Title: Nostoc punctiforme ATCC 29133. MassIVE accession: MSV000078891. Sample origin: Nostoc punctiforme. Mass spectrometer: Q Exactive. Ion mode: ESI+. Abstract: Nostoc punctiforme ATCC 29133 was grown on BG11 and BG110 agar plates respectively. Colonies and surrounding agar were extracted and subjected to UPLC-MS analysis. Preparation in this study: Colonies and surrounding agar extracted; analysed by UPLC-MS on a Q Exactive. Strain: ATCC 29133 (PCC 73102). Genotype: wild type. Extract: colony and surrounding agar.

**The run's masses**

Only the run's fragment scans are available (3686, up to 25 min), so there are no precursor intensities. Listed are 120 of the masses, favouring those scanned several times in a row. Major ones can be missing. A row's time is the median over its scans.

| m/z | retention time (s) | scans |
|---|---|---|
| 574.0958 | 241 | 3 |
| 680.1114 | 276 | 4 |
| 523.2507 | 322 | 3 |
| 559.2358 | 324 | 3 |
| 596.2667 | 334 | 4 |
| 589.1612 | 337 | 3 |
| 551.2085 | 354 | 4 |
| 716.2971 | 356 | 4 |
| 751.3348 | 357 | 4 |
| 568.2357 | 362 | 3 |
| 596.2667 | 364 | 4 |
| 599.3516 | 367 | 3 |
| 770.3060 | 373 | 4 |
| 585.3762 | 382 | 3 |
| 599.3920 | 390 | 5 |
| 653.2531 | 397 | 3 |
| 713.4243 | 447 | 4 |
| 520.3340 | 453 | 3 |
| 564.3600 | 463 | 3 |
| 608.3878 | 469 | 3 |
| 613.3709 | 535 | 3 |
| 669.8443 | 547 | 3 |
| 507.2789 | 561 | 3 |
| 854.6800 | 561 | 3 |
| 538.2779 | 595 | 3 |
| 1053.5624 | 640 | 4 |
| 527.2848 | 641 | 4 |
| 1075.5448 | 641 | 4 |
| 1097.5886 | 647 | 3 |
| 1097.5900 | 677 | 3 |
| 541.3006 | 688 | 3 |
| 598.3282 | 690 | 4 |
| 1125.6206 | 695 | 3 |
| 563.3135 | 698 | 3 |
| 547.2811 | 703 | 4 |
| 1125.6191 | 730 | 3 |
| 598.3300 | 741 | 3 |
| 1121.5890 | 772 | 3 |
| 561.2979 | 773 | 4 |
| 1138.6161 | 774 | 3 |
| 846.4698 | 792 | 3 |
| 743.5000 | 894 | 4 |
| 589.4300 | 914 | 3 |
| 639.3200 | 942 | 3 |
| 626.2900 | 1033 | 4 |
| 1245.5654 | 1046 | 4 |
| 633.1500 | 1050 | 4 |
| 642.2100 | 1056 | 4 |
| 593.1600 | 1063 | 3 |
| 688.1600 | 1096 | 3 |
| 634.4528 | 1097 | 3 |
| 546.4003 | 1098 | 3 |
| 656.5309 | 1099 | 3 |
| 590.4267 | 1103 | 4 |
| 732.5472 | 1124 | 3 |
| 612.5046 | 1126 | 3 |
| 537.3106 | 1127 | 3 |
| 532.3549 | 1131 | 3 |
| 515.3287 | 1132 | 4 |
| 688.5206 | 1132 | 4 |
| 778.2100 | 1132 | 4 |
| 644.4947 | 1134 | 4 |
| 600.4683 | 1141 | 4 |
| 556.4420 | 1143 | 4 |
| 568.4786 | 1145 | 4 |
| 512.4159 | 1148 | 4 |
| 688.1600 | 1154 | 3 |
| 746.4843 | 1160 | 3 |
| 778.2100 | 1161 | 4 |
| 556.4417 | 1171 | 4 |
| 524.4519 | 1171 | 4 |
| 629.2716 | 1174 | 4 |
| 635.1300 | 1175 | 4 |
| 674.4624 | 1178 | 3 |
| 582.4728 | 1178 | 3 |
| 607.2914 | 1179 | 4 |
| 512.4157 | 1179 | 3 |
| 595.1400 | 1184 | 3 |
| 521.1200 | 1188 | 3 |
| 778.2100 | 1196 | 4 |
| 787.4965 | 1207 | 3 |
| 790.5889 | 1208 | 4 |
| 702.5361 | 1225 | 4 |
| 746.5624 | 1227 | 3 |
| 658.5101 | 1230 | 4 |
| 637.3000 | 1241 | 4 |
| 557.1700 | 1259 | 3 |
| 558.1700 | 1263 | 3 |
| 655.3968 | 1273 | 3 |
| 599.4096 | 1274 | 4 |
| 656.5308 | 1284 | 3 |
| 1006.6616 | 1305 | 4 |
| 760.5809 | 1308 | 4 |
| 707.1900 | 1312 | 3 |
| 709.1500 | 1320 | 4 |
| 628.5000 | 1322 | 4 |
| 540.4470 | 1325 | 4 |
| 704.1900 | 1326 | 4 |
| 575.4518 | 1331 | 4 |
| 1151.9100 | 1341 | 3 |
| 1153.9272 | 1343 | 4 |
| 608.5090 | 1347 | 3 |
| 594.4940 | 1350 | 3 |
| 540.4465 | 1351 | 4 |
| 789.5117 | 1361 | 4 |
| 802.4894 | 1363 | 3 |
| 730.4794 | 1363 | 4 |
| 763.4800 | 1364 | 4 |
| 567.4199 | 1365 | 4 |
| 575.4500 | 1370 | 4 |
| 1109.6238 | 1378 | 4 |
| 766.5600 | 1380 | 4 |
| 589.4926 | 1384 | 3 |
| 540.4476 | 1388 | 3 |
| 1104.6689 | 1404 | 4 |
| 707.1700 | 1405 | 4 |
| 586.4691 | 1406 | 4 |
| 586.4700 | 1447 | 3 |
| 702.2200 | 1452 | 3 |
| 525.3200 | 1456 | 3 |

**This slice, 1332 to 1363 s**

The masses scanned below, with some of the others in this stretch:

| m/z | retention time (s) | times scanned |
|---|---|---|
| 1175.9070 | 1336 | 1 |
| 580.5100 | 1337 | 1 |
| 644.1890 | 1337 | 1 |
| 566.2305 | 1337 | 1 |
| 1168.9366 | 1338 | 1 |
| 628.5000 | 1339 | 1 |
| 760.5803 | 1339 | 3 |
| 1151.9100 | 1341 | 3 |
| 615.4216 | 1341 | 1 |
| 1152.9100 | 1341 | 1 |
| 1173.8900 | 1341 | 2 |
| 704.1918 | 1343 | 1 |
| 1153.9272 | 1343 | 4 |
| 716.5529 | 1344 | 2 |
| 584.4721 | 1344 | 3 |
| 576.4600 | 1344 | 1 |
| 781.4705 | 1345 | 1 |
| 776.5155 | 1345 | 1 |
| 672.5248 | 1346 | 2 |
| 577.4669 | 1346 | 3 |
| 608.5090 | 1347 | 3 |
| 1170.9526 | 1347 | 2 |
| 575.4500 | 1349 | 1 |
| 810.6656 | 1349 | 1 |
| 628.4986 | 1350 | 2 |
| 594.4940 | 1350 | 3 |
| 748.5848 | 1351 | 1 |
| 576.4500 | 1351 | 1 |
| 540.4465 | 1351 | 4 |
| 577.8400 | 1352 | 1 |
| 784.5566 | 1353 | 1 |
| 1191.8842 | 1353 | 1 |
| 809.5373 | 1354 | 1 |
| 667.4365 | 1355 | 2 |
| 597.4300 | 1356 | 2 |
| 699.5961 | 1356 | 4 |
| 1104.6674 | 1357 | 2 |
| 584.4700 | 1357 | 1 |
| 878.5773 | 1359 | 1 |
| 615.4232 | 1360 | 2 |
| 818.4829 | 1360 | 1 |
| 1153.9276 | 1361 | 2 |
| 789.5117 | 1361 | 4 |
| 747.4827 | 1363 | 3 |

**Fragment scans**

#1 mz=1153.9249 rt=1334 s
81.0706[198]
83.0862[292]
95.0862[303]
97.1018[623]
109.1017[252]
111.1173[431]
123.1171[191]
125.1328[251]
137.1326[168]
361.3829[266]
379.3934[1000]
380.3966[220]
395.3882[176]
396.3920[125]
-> Best ion formula, uncertain: C64H129O16+.
Fragment ions: 395.3882 = C26H51O2+ | 379.3934 = C26H51O+ | 361.3829 = C26H49+ | 137.1326 = C10H17+ | 125.1328 = C9H17+ | 123.1171 = C9H15+ | 111.1173 = C8H15+ | 109.1017 = C8H13+ | 97.1018 = C7H13+ | 95.0862 = C7H11+ | 83.0862 = C6H11+ | 81.0706 = C6H9+

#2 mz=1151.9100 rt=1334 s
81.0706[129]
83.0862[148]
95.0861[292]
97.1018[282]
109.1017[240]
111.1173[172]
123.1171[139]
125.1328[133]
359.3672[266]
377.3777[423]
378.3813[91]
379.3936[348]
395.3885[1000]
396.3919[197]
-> By mass alone: 125.1328 C9H17+, 123.1171 C9H15+, 111.1173 C8H15+, 109.1017 C8H13+, 97.1018 C7H13+, 95.0861 C7H11+, 83.0862 C6H11+, 81.0706 C6H9+. No confident formula. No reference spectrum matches.

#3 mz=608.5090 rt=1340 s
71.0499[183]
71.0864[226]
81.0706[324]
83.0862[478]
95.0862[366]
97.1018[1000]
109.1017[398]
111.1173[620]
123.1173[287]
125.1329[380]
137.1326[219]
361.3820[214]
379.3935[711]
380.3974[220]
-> Candidate ion formulas, none certain: C33H70NO8+ 0.51. If C33H70NO8+: fragment formulas: 137.1326 C10H17+, 125.1329 C9H17+, 123.1173 C9H15+, 111.1173 C8H15+, 109.1017 C8H13+, 97.1018 C7H13+, 95.0862 C7H11+, 83.0862 C6H11+, 81.0706 C6H9+, 71.0864 C5H11+, 71.0499 C4H7O+. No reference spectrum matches.

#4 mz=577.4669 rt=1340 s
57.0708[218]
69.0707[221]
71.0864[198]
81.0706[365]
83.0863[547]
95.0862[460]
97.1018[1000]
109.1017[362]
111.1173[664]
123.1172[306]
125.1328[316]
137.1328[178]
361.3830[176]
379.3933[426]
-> [M+H]+ of C32H64O8; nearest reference CC(O)CCCCCCCCCCCCCCCCCCCCCC(O)CCOC1OC(CO)C(O)C(O)C1O, or a close isomer. Branching and double-bond position are not determined by this spectrum.
Fragment ions: 379.3933 = C26H51O+ | 137.1328 = C10H17+ | 125.1328 = C9H17+ | 123.1172 = C9H15+ | 111.1173 = C8H15+ | 109.1017 = C8H13+ | 97.1018 = C7H13+ | 95.0862 = C7H11+

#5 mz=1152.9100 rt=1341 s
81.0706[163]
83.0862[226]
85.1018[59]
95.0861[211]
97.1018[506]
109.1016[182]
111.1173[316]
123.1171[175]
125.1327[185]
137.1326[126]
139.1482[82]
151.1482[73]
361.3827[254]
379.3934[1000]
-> By mass alone: 151.1482 C11H19+, 139.1482 C10H19+, 137.1326 C10H17+, 125.1327 C9H17+, 123.1171 C9H15+, 111.1173 C8H15+, 109.1016 C8H13+, 97.1018 C7H13+, 95.0861 C7H11+, 85.1018 C6H13+, 83.0862 C6H11+, 81.0706 C6H9+. No confident formula. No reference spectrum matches.

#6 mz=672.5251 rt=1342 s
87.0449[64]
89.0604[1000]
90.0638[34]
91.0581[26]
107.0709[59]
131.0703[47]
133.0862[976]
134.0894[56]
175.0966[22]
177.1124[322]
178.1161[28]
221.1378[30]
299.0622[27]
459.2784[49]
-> Likely formula C34H70O11 ([M+NH4]+, ion C34H74NO11+).
Fragment ions: 177.1124 = C8H17O4+ | 133.0862 = C6H13O3+ | 131.0703 = C6H11O3+ | 107.0709 = C4H11O3+ | 89.0604 = C4H9O2+ | 87.0449 = C4H7O2+
Chance of each structure for C34H70O11 [M+NH4]+: CCCCCCCCCCCCCCOCCOCCOCCOCCOCCOCCOCCOCCOCCOCCO (0.28) | CCCCCCCCCCCCC(C)OCCOCCOCCOCCOCCOCCOCCOCCOCCOCCO (in silico) (0.05) | none of these (0.67)

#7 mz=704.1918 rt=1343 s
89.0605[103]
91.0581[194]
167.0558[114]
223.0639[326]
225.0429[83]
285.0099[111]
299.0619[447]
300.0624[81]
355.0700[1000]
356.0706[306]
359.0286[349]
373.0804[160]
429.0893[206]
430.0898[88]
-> Likely siloxane background ion.

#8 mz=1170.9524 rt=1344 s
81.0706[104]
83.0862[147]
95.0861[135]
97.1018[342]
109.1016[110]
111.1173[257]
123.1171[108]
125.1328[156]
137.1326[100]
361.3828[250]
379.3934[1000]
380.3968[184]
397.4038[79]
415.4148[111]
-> Likely CC(O)CCCCCCCCCCCCCCCCCCCCCC(O)CCOC1OC(CO)C(O)C(O)C1O or a close isomer (C32H64O8, [2M+NH4]+). This ion alone may not settle the call.
Fragment ions: 415.4148 = C26H55O3+ | 397.4038 = C26H53O2+ | 379.3934 = C26H51O+ | 361.3828 = C26H49+ | 137.1326 = C10H17+ | 125.1328 = C9H17+ | 123.1171 = C9H15+ | 111.1173 = C8H15+ | 109.1016 = C8H13+ | 97.1018 = C7H13+ | 95.0861 = C7H11+ | 83.0862 = C6H11+ | 81.0706 = C6H9+

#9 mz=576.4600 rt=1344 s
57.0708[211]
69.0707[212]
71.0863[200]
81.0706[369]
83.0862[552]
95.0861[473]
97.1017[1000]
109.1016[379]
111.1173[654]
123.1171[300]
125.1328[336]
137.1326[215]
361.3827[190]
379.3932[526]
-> By mass alone: 137.1326 C10H17+, 125.1328 C9H17+, 123.1171 C9H15+, 111.1173 C8H15+, 109.1016 C8H13+, 97.1017 C7H13+, 95.0861 C7H11+, 83.0862 C6H11+, 81.0706 C6H9+, 71.0863 C5H11+, 69.0707 C5H9+, 57.0708 C4H9+. Candidate ion formulas, none certain: C35H62NO5+ 0.22. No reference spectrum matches.

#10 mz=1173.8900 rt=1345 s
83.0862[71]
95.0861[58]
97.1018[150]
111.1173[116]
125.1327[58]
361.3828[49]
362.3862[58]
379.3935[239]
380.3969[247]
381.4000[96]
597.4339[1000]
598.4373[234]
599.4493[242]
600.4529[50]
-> By mass alone: 125.1327 C9H17+, 111.1173 C8H15+, 97.1018 C7H13+, 95.0861 C7H11+, 83.0862 C6H11+. No confident formula. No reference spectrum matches.

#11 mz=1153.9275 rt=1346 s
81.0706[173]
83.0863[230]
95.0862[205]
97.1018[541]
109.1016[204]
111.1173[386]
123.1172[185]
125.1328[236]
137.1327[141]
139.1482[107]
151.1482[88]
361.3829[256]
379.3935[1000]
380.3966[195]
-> Elutes with scan 8, and the two masses fit one molecule, C32H64O8, as [2M+NH4]+ there and [2M+H]+ here. The ion is then C64H129O16+.
Fragment ions: 379.3935 = C26H51O+ | 361.3829 = C26H49+ | 151.1482 = C11H19+ | 139.1482 = C10H19+ | 137.1327 = C10H17+ | 125.1328 = C9H17+ | 123.1172 = C9H15+ | 111.1173 = C8H15+ | 109.1016 = C8H13+ | 97.1018 = C7H13+ | 95.0862 = C7H11+ | 83.0863 = C6H11+ | 81.0706 = C6H9+

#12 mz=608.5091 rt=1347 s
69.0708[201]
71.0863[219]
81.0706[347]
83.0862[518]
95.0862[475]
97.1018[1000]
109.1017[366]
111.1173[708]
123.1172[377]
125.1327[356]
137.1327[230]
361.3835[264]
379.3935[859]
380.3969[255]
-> By mass alone: 137.1327 C10H17+, 125.1327 C9H17+, 123.1172 C9H15+, 111.1173 C8H15+, 109.1017 C8H13+, 97.1018 C7H13+, 95.0862 C7H11+, 83.0862 C6H11+, 81.0706 C6H9+, 71.0863 C5H11+, 69.0708 C5H9+. No confident formula. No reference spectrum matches.

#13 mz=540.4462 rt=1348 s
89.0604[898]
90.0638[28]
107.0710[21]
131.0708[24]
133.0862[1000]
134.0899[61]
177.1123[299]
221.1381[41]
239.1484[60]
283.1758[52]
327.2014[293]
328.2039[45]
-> Tentatively CCCCCCCCCCCCCCOCCOCCOCCOCCOCCOCCOCCO or a related isomer (C28H58O8, [M+NH4]+). Likely class: Organooxygen compounds.
Fragment ions: 327.2014 = C14H31O8+ | 283.1758 = C12H27O7+

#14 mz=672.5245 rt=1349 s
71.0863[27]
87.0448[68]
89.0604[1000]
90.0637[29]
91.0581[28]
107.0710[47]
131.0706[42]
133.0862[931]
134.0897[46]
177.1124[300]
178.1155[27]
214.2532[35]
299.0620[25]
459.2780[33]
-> Likely formula C34H70O11 ([M+NH4]+, ion C34H74NO11+).
Fragment ions: 177.1124 = C8H17O4+ | 133.0862 = C6H13O3+ | 131.0706 = C6H11O3+ | 107.0710 = C4H11O3+ | 89.0604 = C4H9O2+ | 87.0448 = C4H7O2+
Chance of each structure for C34H70O11 [M+NH4]+: CCCCCCCCCCCCCCOCCOCCOCCOCCOCCOCCOCCOCCOCCOCCO (0.28) | CCCCCCCCCCCCC(C)OCCOCCOCCOCCOCCOCCOCCOCCOCCOCCO (in silico) (0.05) | none of these (0.67)

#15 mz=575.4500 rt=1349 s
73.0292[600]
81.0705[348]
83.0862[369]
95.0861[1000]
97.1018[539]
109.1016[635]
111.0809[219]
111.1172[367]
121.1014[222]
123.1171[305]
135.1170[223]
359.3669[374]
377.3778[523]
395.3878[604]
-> Losses from the precursor: C6H12O6 to 395.3878. By mass alone: 135.1170 C10H15+, 123.1171 C9H15+, 121.1014 C9H13+, 111.1172 C8H15+, 111.0809 C7H11O+, 109.1016 C8H13+, 97.1018 C7H13+, 95.0861 C7H11+, 83.0862 C6H11+, 81.0705 C6H9+, 73.0292 C3H5O2+. No confident formula. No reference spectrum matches.

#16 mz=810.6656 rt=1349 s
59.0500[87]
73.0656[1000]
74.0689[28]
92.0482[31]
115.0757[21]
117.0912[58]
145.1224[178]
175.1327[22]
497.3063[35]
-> By mass alone: 73.0656 C4H9O+, 59.0500 C3H7O+. No confident formula. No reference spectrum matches.

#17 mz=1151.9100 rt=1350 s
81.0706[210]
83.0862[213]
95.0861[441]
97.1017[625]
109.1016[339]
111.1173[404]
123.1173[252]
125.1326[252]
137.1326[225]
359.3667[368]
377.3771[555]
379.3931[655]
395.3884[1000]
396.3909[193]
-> By mass alone: 137.1326 C10H17+, 125.1326 C9H17+, 123.1173 C9H15+, 111.1173 C8H15+, 109.1016 C8H13+, 97.1017 C7H13+, 95.0861 C7H11+, 83.0862 C6H11+, 81.0706 C6H9+. No confident formula. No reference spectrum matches.

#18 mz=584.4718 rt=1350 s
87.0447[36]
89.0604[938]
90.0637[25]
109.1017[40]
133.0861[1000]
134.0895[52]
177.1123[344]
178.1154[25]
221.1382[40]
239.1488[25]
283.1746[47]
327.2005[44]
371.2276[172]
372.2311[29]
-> Likely formula C30H62O9 ([M+NH4]+, ion C30H66NO9+). Likely class: Organooxygen compounds.
Fragment ions: 371.2276 = C16H35O9+ | 221.1382 = C10H21O5+ | 177.1123 = C8H17O4+ | 133.0861 = C6H13O3+ | 109.1017 = C8H13+ | 89.0604 = C4H9O2+
Chance of each structure for C30H62O9 [M+NH4]+: CCCCCCCCCCCCCCOCCOCCOCCOCCOCCOCCOCCOCCO (0.58) | none of these (0.42)

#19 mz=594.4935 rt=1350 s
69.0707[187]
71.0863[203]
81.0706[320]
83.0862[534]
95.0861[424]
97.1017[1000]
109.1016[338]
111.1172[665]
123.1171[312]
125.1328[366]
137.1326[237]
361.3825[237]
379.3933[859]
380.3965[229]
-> Appears at about the same time as scan 8, and the two masses fit one molecule, C32H64O8, as [2M+NH4]+ there and [M+NH4]+ here. The ion is then C32H68NO8+.
Fragment ions: 137.1326 = C10H17+ | 125.1328 = C9H17+ | 123.1171 = C9H15+ | 111.1172 = C8H15+ | 109.1016 = C8H13+ | 97.1017 = C7H13+ | 95.0861 = C7H11+ | 83.0862 = C6H11+ | 81.0706 = C6H9+ | 71.0863 = C5H11+ | 69.0707 = C5H9+

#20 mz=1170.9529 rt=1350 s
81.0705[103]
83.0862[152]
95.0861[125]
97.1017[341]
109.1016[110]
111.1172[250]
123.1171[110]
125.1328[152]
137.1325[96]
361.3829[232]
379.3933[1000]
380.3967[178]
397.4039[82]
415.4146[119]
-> Likely CC(O)CCCCCCCCCCCCCCCCCCCCCC(O)CCOC1OC(CO)C(O)C(O)C1O or a close isomer (C32H64O8, [2M+NH4]+). This ion alone may not settle the call.
Fragment ions: 415.4146 = C26H55O3+ | 397.4039 = C26H53O2+ | 379.3933 = C26H51O+ | 361.3829 = C26H49+ | 137.1325 = C10H17+ | 125.1328 = C9H17+ | 123.1171 = C9H15+ | 111.1172 = C8H15+ | 109.1016 = C8H13+ | 97.1017 = C7H13+ | 95.0861 = C7H11+ | 83.0862 = C6H11+ | 81.0705 = C6H9+

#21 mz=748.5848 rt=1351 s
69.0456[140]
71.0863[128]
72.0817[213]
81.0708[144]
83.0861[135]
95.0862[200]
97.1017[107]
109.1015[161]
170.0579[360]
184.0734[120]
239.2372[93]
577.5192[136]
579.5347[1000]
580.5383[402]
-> Candidate ion formulas, none certain: C41H83NO8P+ 0.82. If right, neutral C41H82NO8P, [M+H]+. If C41H83NO8P+: fragment formulas: 579.5347 C37H71O4+, 577.5192 C37H69O4+, 239.2372 C16H31O+, 184.0734 C5H15NO4P+, 170.0579 C4H13NO4P+, 109.1015 C8H13+, 97.1017 C7H13+, 95.0862 C7H11+, 83.0861 C6H11+, 81.0708 C6H9+, 72.0817 C4H10N+, 71.0863 C5H11+. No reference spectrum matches.

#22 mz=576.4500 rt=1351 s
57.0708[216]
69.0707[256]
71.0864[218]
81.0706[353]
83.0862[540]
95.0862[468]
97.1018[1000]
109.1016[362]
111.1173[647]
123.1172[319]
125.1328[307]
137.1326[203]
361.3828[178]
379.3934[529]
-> By mass alone: 137.1326 C10H17+, 125.1328 C9H17+, 123.1172 C9H15+, 111.1173 C8H15+, 109.1016 C8H13+, 97.1018 C7H13+, 95.0862 C7H11+, 83.0862 C6H11+, 81.0706 C6H9+, 71.0864 C5H11+, 69.0707 C5H9+, 57.0708 C4H9+. Candidate ion formulas, none certain: C31H62NO8+ 0.12. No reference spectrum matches.

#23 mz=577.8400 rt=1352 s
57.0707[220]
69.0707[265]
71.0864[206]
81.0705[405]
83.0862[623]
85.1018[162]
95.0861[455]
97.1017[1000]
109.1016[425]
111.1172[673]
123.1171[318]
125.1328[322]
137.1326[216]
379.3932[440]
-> By mass alone: 137.1326 C10H17+, 125.1328 C9H17+, 123.1171 C9H15+, 111.1172 C8H15+, 109.1016 C8H13+, 97.1017 C7H13+, 95.0861 C7H11+, 85.1018 C6H13+, 83.0862 C6H11+, 81.0705 C6H9+, 71.0864 C5H11+, 69.0707 C5H9+, 57.0707 C4H9+. No confident formula. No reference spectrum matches.

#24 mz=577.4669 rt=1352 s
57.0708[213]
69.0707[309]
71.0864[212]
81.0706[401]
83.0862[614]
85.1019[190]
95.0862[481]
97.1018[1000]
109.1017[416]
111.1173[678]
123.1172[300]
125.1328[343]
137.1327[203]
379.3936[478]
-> Likely CC(O)CCCCCCCCCCCCCCCCCCCCCC(O)CCOC1OC(CO)C(O)C(O)C1O or a close isomer (C32H64O8, [M+H]+).
Fragment ions: 379.3936 = C26H51O+ | 137.1327 = C10H17+ | 125.1328 = C9H17+ | 123.1172 = C9H15+ | 111.1173 = C8H15+ | 109.1017 = C8H13+ | 97.1018 = C7H13+ | 95.0862 = C7H11+ | 85.1019 = C6H13+ | 83.0862 = C6H11+ | 81.0706 = C6H9+ | 71.0864 = C5H11+ | 69.0707 = C5H9+ | 57.0708 = C4H9+
Chance of each structure for C32H64O8 [M+H]+: CC(O)CCCCCCCCCCCCCCCCCCCCCC(O)CCOC1OC(CO)C(O)C(O)C1O (0.39) | none of these (0.61)

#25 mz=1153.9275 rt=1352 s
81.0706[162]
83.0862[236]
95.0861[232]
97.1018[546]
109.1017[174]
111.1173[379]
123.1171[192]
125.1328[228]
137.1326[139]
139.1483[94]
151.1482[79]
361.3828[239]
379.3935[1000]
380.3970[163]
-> Comes out with scan 8, and the two masses fit one molecule, C32H64O8, as [2M+NH4]+ there and [2M+H]+ here. So this ion is probably C64H129O16+.
Fragment ions: 379.3935 = C26H51O+ | 361.3828 = C26H49+ | 151.1482 = C11H19+ | 139.1483 = C10H19+ | 137.1326 = C10H17+ | 125.1328 = C9H17+ | 123.1171 = C9H15+ | 111.1173 = C8H15+ | 109.1017 = C8H13+ | 97.1018 = C7H13+ | 95.0861 = C7H11+ | 83.0862 = C6H11+ | 81.0706 = C6H9+

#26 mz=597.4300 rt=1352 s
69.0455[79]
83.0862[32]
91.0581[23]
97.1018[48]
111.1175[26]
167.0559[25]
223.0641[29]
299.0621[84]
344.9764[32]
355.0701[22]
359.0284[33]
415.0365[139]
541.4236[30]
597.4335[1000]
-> By mass alone: 111.1175 C8H15+, 97.1018 C7H13+, 83.0862 C6H11+, 69.0455 C3H5N2+. No confident formula. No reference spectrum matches.

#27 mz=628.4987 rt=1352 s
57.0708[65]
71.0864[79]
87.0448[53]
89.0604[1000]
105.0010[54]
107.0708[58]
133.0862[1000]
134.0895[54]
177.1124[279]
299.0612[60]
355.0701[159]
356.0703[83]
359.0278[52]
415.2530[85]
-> Likely formula C32H66O10 ([M+NH4]+, ion C32H70NO10+). Likely class: Organooxygen compounds.
Fragment ions: 177.1124 = C8H17O4+ | 133.0862 = C6H13O3+ | 107.0708 = C4H11O3+ | 89.0604 = C4H9O2+ | 87.0448 = C4H7O2+ | 71.0864 = C5H11+ | 57.0708 = C4H9+

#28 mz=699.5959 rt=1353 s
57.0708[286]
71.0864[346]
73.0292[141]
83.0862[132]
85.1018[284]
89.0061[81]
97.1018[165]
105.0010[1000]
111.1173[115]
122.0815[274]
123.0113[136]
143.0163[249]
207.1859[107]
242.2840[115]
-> Likely formula C42H82O5S ([M+H]+, ion C42H83O5S+). A better scan would help confirm this.
Fragment ions: 143.0163 = C6H7O2S+ | 123.0113 = C3H7O3S+ | 111.1173 = C8H15+ | 105.0010 = C3H5O2S+ | 97.1018 = C7H13+ | 89.0061 = C3H5OS+ | 85.1018 = C6H13+ | 83.0862 = C6H11+ | 73.0292 = C3H5O2+ | 71.0864 = C5H11+ | 57.0708 = C4H9+
Chance of each structure for C42H82O5S [M+H]+: octadecyl 3-(3-octadecoxy-3-oxopropyl)sulfinylpropanoate, CCCCCCCCCCCCCCCCCCOC(=O)CCS(=O)CCC(=O)OCCCCCCCCCCCCCCCCCC (0.27) | none of these (0.73)

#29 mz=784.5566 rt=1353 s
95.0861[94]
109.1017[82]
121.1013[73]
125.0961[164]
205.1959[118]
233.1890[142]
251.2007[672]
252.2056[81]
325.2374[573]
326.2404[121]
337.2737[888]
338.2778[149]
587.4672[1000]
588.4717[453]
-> By mass alone: 121.1013 C9H13+, 109.1017 C8H13+, 95.0861 C7H11+. No confident formula. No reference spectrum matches.

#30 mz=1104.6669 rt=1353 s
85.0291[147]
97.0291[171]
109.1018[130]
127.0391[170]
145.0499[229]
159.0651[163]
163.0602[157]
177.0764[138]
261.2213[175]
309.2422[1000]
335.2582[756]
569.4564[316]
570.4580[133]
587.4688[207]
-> By mass alone: 109.1018 C8H13+, 97.0291 C5H5O2+, 85.0291 C4H5O2+. No confident formula. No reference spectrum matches.

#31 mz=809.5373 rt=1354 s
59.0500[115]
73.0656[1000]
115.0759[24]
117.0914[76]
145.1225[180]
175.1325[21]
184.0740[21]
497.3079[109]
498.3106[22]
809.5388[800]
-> By mass alone: 73.0656 C4H9O+, 59.0500 C3H7O+. No confident formula. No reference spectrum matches.

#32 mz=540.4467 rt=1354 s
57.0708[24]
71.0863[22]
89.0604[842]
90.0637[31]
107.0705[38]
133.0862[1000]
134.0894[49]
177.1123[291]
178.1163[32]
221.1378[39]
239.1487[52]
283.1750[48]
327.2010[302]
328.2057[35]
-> Tentatively CCCCCCCCCCCCCCOCCOCCOCCOCCOCCOCCOCCO or a related isomer (C28H58O8, [M+NH4]+). Likely class: Organooxygen compounds.

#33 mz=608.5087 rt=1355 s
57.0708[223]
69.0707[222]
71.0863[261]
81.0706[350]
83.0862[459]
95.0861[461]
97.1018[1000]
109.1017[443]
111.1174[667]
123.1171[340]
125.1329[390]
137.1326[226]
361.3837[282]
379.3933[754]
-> By mass alone: 137.1326 C10H17+, 125.1329 C9H17+, 123.1171 C9H15+, 111.1174 C8H15+, 109.1017 C8H13+, 97.1018 C7H13+, 95.0861 C7H11+, 83.0862 C6H11+, 81.0706 C6H9+, 71.0863 C5H11+, 69.0707 C5H9+, 57.0708 C4H9+. No confident formula. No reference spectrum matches.

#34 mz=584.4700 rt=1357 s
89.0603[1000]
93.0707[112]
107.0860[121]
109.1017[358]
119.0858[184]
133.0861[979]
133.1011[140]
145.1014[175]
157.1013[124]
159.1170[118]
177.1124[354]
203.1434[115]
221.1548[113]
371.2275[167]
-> By mass alone: 159.1170 C12H15+, 157.1013 C12H13+, 145.1014 C11H13+, 133.1011 C10H13+, 119.0858 C9H11+, 109.1017 C8H13+, 107.0860 C8H11+, 93.0707 C7H9+, 89.0603 C4H9O2+. Commonly read as 89.0603 (polyethylene glycol unit), though other structures fit. No confident formula. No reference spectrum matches.

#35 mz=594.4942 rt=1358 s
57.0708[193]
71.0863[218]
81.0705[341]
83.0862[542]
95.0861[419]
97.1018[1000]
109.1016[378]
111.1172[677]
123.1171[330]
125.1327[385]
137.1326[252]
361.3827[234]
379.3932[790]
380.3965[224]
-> This mass peaks at the same time as that of scan 8, and the two masses fit one molecule, C32H64O8, as [2M+NH4]+ there and [M+NH4]+ here. That would make the ion C32H68NO8+.
Fragment ions: 137.1326 = C10H17+ | 125.1327 = C9H17+ | 123.1171 = C9H15+ | 111.1172 = C8H15+ | 109.1016 = C8H13+ | 97.1018 = C7H13+ | 95.0861 = C7H11+ | 83.0862 = C6H11+ | 81.0705 = C6H9+ | 71.0863 = C5H11+ | 57.0708 = C4H9+

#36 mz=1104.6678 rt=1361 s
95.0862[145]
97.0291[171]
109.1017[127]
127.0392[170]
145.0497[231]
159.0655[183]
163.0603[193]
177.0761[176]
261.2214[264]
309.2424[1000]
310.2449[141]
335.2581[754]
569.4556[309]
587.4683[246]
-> By mass alone: 109.1017 C8H13+, 97.0291 C5H5O2+, 95.0862 C7H11+. No confident formula. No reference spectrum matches.

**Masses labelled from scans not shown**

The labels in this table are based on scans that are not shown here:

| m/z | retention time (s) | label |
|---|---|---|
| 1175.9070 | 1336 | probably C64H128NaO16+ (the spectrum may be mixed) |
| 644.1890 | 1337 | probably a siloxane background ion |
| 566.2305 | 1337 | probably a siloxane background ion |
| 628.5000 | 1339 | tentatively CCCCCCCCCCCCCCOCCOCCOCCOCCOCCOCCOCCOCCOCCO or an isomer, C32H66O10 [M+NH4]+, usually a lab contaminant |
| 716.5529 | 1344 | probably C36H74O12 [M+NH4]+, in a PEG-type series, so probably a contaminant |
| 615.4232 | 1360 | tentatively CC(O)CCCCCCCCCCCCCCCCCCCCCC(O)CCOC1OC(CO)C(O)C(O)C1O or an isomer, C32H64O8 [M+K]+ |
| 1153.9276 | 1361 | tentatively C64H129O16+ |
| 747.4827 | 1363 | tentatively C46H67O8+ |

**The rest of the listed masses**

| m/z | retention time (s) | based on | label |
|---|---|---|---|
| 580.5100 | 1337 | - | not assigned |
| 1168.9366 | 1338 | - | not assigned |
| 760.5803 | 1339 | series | likely a PEG-type polymer or detergent, one of a series 44.026 Da apart in neutral mass |
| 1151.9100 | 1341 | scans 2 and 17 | not assigned |
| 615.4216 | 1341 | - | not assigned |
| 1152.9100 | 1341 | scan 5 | not assigned |
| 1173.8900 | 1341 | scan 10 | not assigned |
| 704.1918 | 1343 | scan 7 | probably a siloxane background ion |
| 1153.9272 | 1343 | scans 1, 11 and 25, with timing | probably [2M+H]+ of the molecule that gives 1170.9526 (C32H64O8) |
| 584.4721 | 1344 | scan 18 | probably C30H62O9 [M+NH4]+, in a PEG-type series, so probably a contaminant |
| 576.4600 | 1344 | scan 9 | not assigned |
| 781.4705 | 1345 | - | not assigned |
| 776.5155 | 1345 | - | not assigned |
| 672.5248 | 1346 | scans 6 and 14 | probably C34H70O11 [M+NH4]+, in a PEG-type series, so probably a contaminant |
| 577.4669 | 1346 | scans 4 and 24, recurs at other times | likely CC(O)CCCCCCCCCCCCCCCCCCCCCC(O)CCOC1OC(CO)C(O)C(O)C1O or an isomer, C32H64O8 [M+H]+ (perhaps background, or a peak's tail) |
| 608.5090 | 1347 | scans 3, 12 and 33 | not assigned |
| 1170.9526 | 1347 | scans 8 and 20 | likely CC(O)CCCCCCCCCCCCCCCCCCCCCC(O)CCOC1OC(CO)C(O)C(O)C1O or an isomer, C32H64O8 [2M+NH4]+ |
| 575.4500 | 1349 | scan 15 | not assigned |
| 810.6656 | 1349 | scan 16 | not assigned |
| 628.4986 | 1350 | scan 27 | probably C32H66O10 [M+NH4]+, in a PEG-type series, so probably a contaminant |
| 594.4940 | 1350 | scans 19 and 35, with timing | probably [M+NH4]+ of the molecule that gives 1170.9526 (C32H64O8) |
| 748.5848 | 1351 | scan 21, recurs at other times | not assigned (perhaps background, or a peak's tail) |
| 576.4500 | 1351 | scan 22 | not assigned |
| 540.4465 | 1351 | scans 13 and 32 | tentatively CCCCCCCCCCCCCCOCCOCCOCCOCCOCCOCCOCCO or an isomer, C28H58O8 [M+NH4]+, usually a lab contaminant |
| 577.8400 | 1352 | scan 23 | not assigned |
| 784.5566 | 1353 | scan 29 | not assigned |
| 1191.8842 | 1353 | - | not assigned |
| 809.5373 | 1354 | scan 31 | not assigned |
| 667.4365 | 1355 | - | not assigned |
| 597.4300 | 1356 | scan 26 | not assigned |
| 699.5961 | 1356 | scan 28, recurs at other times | probably C42H82O5S [M+H]+ (perhaps background, or a peak's tail) |
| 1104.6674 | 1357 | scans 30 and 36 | not assigned |
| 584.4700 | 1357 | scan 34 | not assigned |
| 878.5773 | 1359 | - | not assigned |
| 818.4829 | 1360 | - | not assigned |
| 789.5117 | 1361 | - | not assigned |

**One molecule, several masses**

- At 1347 s, 3 masses probably come from one molecule, likely CC(O)CCCCCCCCCCCCCCCCCCCCCC(O)CCOC1OC(CO)C(O)C(O)C1O or an isomer (C32H64O8): 1170.9526 [2M+NH4]+, 594.4940 [M+NH4]+ and 1153.9272 [2M+H]+.